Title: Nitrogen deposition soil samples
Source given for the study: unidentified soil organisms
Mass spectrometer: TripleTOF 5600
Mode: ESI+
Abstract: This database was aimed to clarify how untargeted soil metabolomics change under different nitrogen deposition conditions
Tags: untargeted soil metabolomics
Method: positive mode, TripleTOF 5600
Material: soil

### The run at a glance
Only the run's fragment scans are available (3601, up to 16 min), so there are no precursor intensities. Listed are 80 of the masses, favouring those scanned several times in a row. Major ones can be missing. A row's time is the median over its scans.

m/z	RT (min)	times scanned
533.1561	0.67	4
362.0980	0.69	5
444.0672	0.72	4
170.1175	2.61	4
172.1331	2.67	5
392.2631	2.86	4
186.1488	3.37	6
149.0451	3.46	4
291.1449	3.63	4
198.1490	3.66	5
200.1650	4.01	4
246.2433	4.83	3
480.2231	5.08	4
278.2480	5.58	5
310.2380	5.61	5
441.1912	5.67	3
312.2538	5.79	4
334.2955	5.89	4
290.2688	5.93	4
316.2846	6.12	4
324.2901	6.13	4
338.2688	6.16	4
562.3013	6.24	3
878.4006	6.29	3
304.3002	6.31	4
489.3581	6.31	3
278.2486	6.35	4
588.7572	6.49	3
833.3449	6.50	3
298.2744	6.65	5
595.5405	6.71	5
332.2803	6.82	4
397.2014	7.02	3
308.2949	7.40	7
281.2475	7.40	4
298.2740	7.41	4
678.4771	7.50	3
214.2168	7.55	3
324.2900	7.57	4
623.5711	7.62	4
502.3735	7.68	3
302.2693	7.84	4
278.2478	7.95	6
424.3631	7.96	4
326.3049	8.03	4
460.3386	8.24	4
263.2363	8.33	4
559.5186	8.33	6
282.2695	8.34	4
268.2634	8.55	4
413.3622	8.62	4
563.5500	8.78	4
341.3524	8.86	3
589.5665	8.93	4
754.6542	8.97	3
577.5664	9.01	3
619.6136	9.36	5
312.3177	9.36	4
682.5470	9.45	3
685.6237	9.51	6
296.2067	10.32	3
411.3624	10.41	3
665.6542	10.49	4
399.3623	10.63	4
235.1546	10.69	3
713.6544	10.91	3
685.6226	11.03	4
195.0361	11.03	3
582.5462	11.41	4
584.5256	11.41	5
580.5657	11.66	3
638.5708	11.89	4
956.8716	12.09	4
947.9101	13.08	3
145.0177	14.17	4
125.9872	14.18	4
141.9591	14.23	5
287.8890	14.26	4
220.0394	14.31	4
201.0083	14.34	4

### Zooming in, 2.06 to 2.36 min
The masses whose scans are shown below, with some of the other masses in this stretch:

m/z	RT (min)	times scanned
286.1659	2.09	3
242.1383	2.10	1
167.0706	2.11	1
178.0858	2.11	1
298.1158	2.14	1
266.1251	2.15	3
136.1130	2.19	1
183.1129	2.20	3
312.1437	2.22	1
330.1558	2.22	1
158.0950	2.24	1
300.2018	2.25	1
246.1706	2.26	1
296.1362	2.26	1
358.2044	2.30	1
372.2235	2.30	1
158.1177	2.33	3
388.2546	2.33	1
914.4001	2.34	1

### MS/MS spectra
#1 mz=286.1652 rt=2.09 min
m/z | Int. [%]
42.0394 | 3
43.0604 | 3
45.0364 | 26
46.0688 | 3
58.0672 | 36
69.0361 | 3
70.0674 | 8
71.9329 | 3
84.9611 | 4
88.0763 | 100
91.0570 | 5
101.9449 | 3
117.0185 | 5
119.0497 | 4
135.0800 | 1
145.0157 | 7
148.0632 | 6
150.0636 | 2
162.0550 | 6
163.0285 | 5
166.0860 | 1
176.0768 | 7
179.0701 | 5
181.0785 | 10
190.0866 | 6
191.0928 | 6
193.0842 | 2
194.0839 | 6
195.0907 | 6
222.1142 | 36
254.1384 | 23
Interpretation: Mass differences fit CH4O to 254.1384. Low-mass fragments fit 88.0763 C4H10NO+.

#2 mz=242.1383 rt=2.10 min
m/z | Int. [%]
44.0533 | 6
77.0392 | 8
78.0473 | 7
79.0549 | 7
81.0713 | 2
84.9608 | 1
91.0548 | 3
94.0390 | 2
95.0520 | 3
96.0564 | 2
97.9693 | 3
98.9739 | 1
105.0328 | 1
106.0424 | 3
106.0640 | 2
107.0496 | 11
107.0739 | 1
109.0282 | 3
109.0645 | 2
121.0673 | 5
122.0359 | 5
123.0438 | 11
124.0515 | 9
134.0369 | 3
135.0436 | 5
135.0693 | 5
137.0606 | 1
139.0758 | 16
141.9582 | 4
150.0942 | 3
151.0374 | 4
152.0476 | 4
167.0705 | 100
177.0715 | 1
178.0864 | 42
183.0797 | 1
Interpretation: C12H20NO4+; most likely C12H19NO4 as [M+H]+. No structure assigned. (p = 0.96).
Annotated peaks:
- 77.0392: C6H5+ (C6H15NO4 lost)
- 79.0549: C6H7+ (C6H13NO4 lost)
- 107.0496: C7H7O+ (C5H13NO3 lost)
- 123.0438: C7H7O2+ (C5H13NO2 lost)
- 139.0758: C8H11O2+ (C4H9NO2 lost)
- 167.0705: C9H11O3+ (C3H9NO lost)
- 178.0864: C10H12NO2+

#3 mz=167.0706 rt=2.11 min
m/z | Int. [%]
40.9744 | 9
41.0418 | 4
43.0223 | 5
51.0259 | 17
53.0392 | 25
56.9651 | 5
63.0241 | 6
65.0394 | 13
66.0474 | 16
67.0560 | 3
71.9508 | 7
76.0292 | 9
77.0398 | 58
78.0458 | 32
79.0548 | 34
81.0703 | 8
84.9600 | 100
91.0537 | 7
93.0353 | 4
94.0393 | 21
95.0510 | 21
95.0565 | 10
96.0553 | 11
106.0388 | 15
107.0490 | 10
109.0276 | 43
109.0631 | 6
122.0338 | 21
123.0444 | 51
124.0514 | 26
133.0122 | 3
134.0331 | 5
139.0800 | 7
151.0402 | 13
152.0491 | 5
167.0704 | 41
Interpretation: C9H11O3+; most likely C9H10O3 as [M+H]+. No structure assigned. (p = 0.90).
Annotated peaks:
- 53.0392: C4H5+ (C5H6O3 lost)
- 63.0241: C5H3+ (C4H8O3 lost)
- 65.0394: C5H5+ (C4H6O3 lost)
- 77.0398: C6H5+ (C3H6O3 lost)
- 79.0548: C6H7+ (C3H4O3 lost)
- 81.0703: C6H9+ (C3H2O3 lost)
- 91.0537: C7H7+ (C2H4O3 lost)
- 93.0353: C6H5O+ (C3H6O2 lost)
- 107.0490: C7H7O+ (C2H4O2 lost)
- 109.0276: C6H5O2+ (C3H6O lost)
- 123.0444: C7H7O2+ (C2H4O lost)
- 151.0402: C8H7O3+ (CH4 lost)
- 167.0704: precursor
Possible structures for C9H10O3 [M+H]+ (probability):
- 0.24 3,5-Dimethoxybenzaldehyde, COc1cc(C=O)cc(OC)c1
- 0.09 2,3-Dimethoxybenzaldehyde, COc1cccc(C=O)c1OC
- 0.67 other

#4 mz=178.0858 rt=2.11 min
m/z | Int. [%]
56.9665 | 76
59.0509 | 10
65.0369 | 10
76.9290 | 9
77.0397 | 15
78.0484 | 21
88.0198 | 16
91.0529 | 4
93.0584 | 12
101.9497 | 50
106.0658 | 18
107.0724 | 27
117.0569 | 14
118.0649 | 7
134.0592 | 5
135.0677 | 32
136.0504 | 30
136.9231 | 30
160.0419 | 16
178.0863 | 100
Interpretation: C10H12NO2+; most likely C10H11NO2 as [M+H]+. No structure assigned.

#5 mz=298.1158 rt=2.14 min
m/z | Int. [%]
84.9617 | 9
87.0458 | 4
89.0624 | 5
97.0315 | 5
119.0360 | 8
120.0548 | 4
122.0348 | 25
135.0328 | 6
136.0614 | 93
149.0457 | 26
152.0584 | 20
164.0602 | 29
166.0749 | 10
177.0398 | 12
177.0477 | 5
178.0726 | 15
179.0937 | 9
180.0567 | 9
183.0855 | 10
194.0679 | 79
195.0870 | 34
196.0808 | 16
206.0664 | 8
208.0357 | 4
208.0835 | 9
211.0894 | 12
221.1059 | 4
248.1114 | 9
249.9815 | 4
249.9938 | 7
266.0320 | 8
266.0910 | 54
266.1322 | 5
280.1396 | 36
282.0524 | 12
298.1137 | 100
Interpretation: Mass differences fit CH4O to 266.0910, C5H8O4 to 166.0749, C6H10O4 to 152.0584, C6H10O5 to 136.0614.

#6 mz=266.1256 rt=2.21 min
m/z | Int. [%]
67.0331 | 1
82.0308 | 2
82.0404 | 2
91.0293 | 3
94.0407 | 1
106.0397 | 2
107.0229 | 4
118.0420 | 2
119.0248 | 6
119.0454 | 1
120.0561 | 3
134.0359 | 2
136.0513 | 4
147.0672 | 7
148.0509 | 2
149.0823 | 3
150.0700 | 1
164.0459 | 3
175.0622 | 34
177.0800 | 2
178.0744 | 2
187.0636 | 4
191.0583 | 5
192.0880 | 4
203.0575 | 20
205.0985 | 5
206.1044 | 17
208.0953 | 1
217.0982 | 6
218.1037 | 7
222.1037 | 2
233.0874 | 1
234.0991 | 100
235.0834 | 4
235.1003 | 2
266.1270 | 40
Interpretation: C11H16N5O3+; most likely C11H15N5O3 as [M+H]+. No structure assigned. (p = 0.84).
Annotated peaks:
- 147.0672: C7H7N4+ (C4H9NO3 lost)
- 175.0622: C8H7N4O+ (C3H9NO2 lost)
- 192.0880: C8H10N5O+ (C3H6O2 lost)
- 203.0575: C9H7N4O2+
- 206.1044: C9H12N5O+ (C2H4O2 lost)
- 218.1037: C10H12N5O+ (CH4O2 lost)
- 234.0991: C10H12N5O2+ (CH4O lost)
- 266.1270: precursor

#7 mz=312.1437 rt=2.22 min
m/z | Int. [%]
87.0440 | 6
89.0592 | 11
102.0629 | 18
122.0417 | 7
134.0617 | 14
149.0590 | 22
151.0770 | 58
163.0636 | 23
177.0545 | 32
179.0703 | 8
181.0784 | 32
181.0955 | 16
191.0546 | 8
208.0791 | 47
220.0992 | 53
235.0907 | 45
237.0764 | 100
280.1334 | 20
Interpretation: Candidate ion formulas, none certain: C15H22NO6+ 0.57. Under C15H22NO6+: fragments: 237.0764 C12H13O5+, 220.0992 C12H14NO3+, 191.0546 C7H11O6+, 179.0703 C10H11O3+, 177.0545 C10H9O3+, 151.0770 C9H11O2+, 149.0590 C9H9O2+, 134.0617 C8H8NO+, 89.0592 C4H9O2+, 87.0440 C4H7O2+.

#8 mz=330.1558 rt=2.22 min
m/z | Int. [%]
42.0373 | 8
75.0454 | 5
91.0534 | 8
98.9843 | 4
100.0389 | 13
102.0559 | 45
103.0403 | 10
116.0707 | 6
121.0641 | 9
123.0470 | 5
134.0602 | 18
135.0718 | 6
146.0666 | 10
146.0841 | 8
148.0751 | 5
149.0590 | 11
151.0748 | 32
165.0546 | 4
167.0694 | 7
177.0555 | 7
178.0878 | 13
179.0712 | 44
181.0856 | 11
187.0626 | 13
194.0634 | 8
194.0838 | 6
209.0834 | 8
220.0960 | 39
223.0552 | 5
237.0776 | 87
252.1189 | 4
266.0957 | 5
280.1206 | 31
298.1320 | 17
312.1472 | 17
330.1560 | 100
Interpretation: Candidate ion formulas, none certain: C15H24NO7+ 0.68. Under C15H24NO7+: peaks explained: 312.1472 C15H22NO6+, 298.1320 C14H20NO6+, 280.1206 C14H18NO5+, 237.0776 C12H13O5+, 220.0960 C12H14NO3+, 209.0834 C11H13O4+, 181.0856 C10H13O3+, 179.0712 C10H11O3+, 178.0878 C10H12NO2+, 177.0555 C10H9O3+, 167.0694 C9H11O3+, 165.0546 C9H9O3+, 151.0748 C9H11O2+, 149.0590 C9H9O2+, 148.0751 C9H10NO+, 134.0602 C8H8NO+, 121.0641 C8H9O+, 116.0707 C5H10NO2+, 103.0403 C4H7O3+, 102.0559 C4H8NO2+, 100.0389 C4H6NO2+, 91.0534 C7H7+, 75.0454 C3H7O2+. Mass differences fit H2O to 312.1472, CH4O to 298.1320.

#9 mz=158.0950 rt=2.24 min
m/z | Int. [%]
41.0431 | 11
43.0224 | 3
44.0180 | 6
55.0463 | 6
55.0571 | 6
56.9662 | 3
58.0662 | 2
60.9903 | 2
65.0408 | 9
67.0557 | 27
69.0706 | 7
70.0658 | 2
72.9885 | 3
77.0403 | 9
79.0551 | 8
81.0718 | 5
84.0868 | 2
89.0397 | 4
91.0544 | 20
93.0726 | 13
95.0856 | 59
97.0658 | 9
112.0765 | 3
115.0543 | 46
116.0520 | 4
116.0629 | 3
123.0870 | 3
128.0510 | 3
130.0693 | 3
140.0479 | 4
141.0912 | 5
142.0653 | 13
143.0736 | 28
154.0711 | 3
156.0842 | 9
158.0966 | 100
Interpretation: C11H12N+; most likely C11H11N as [M+H]+. No structure assigned. (p = 0.71).
Annotated peaks:
- 67.0557: C5H7+ (C6H5N lost)
- 69.0706: C5H9+ (C6H3N lost)
- 77.0403: C6H5+ (C5H7N lost)
- 79.0551: C6H7+ (C5H5N lost)
- 89.0397: C7H5+ (C4H7N lost)
- 91.0544: C7H7+ (C4H5N lost)
- 115.0543: C9H7+ (C2H5N lost)
- 128.0510: C9H6N+ (C2H6 lost)
- 142.0653: C10H8N+ (CH4 lost)
- 158.0966: precursor

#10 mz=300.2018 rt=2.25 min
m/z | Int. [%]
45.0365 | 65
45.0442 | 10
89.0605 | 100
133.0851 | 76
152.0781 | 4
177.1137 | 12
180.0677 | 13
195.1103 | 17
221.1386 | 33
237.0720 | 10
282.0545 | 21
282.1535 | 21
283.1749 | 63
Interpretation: Likely Hexaethylene glycol, OCCOCCOCCOCCOCCOCCO (C12H26O7, [M+NH4]+). (p = 0.86).
Annotated peaks:
- 89.0605: C4H9O2+ (*CCOCCO)
- 133.0851: C6H13O3+ (*CCOCCOCCO)
- 221.1386: C10H21O5+ (*CCOCCOCCOCCOCCO)
- 283.1749: C12H27O7+ (NH3 lost)
Possible structures for C12H26O7 [M+NH4]+ (probability):
- 0.86 Hexaethylene glycol, OCCOCCOCCOCCOCCOCCO
- 0.14 other

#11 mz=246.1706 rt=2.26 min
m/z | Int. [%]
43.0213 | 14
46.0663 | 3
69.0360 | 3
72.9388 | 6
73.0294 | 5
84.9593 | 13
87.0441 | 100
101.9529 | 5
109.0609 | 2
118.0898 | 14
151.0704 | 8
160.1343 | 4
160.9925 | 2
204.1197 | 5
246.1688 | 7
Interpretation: Candidate ion formulas, none certain: C12H24NO4+ 0.40. Low-mass fragments fit 87.0441 C4H7O2+, 73.0294 C3H5O2+.

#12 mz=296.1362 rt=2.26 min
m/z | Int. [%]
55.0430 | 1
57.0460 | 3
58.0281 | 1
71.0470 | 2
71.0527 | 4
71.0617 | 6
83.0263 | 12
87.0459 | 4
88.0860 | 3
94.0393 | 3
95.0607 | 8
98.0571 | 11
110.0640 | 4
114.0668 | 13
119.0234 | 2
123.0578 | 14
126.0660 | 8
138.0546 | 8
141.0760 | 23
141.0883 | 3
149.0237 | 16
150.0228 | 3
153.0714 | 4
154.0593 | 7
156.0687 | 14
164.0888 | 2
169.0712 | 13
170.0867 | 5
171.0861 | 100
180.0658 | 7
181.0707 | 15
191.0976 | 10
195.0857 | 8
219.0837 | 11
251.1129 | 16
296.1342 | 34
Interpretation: Ion formula C12H18N5O4+; adduct and structure open. A better scan would help confirm this.

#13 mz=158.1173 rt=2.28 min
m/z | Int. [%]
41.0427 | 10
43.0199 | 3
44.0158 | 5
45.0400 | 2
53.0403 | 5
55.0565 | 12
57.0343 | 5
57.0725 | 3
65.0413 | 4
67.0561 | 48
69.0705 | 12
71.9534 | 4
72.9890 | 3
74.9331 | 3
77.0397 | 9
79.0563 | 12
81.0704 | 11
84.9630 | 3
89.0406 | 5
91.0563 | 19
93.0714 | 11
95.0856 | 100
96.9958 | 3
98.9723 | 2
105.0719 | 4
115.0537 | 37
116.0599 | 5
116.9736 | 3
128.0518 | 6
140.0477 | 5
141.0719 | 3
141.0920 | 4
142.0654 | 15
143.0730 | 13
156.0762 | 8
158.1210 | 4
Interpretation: Ion formula C8H16NO2+; adduct and structure open. A better scan would help confirm this.

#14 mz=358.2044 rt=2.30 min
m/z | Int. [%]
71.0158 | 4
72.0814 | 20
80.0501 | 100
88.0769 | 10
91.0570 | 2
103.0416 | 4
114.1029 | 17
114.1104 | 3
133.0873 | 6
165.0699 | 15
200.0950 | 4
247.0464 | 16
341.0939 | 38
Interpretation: Low-mass fragments fit 88.0769 C4H10NO+, 80.0501 C5H6N+, 72.0814 C4H10N+.

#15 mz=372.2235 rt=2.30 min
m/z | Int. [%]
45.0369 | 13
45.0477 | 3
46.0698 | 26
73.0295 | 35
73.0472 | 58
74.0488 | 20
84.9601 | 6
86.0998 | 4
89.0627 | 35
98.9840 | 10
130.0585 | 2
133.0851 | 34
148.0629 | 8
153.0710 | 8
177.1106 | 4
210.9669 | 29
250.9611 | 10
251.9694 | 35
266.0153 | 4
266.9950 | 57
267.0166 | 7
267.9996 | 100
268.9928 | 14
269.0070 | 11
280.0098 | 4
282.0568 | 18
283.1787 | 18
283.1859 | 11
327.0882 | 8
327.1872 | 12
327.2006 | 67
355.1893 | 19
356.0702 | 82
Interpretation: Ion formula probably C15H34NO9+. Some main peaks are unassigned, so the spectrum may be mixed.

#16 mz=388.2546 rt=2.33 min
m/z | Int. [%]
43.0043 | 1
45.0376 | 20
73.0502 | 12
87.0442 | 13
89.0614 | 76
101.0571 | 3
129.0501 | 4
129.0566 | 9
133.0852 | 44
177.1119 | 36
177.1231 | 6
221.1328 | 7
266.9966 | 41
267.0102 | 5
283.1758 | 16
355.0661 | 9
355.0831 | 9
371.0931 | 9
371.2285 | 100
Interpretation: Likely Octaethylene glycol, OCCOCCOCCOCCOCCOCCOCCOCCO (C16H34O9, [M+NH4]+). (p = 0.77). Likely class: Organooxygen compounds.
Annotated peaks:
- 87.0442: C4H7O2+
- 89.0614: C4H9O2+ (*CCOCCO)
- 129.0566: C6H9O3+
- 133.0852: C6H13O3+ (*CCOCCOCCO)
- 177.1119: C8H17O4+ (*CCOCCOCCOCCO)
- 283.1758: C12H27O7+ (*OCCOCCOCCOCCOCCOCCO)
- 371.2285: C16H35O9+ (NH3 lost)
Possible structures for C16H34O9 [M+NH4]+ (probability):
- 0.77 Octaethylene glycol, OCCOCCOCCOCCOCCOCCOCCOCCO
- 0.23 other

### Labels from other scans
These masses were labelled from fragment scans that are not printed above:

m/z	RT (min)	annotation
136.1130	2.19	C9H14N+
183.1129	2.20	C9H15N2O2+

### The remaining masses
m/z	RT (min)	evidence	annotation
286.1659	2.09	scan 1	no label
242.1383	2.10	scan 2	probably C12H19NO4 [M+H]+
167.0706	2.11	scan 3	probably C9H10O3 [M+H]+
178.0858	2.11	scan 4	probably C10H11NO2 [M+H]+
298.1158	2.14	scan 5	no label
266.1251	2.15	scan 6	probably C11H15N5O3 [M+H]+
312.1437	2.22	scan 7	no label
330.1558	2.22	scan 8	no label
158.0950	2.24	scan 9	probably C11H11N [M+H]+
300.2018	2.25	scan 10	likely Hexaethylene glycol, C12H26O7 [M+NH4]+, usually a lab contaminant
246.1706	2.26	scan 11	no label
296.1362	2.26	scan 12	probably C12H18N5O4+
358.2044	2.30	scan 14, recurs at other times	no label (perhaps background, or a peak's tail)
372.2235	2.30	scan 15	tentatively C15H34NO9+ (the spectrum may be mixed)
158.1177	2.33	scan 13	probably C8H16NO2+
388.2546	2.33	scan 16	likely Octaethylene glycol, C16H34O9 [M+NH4]+, usually a lab contaminant
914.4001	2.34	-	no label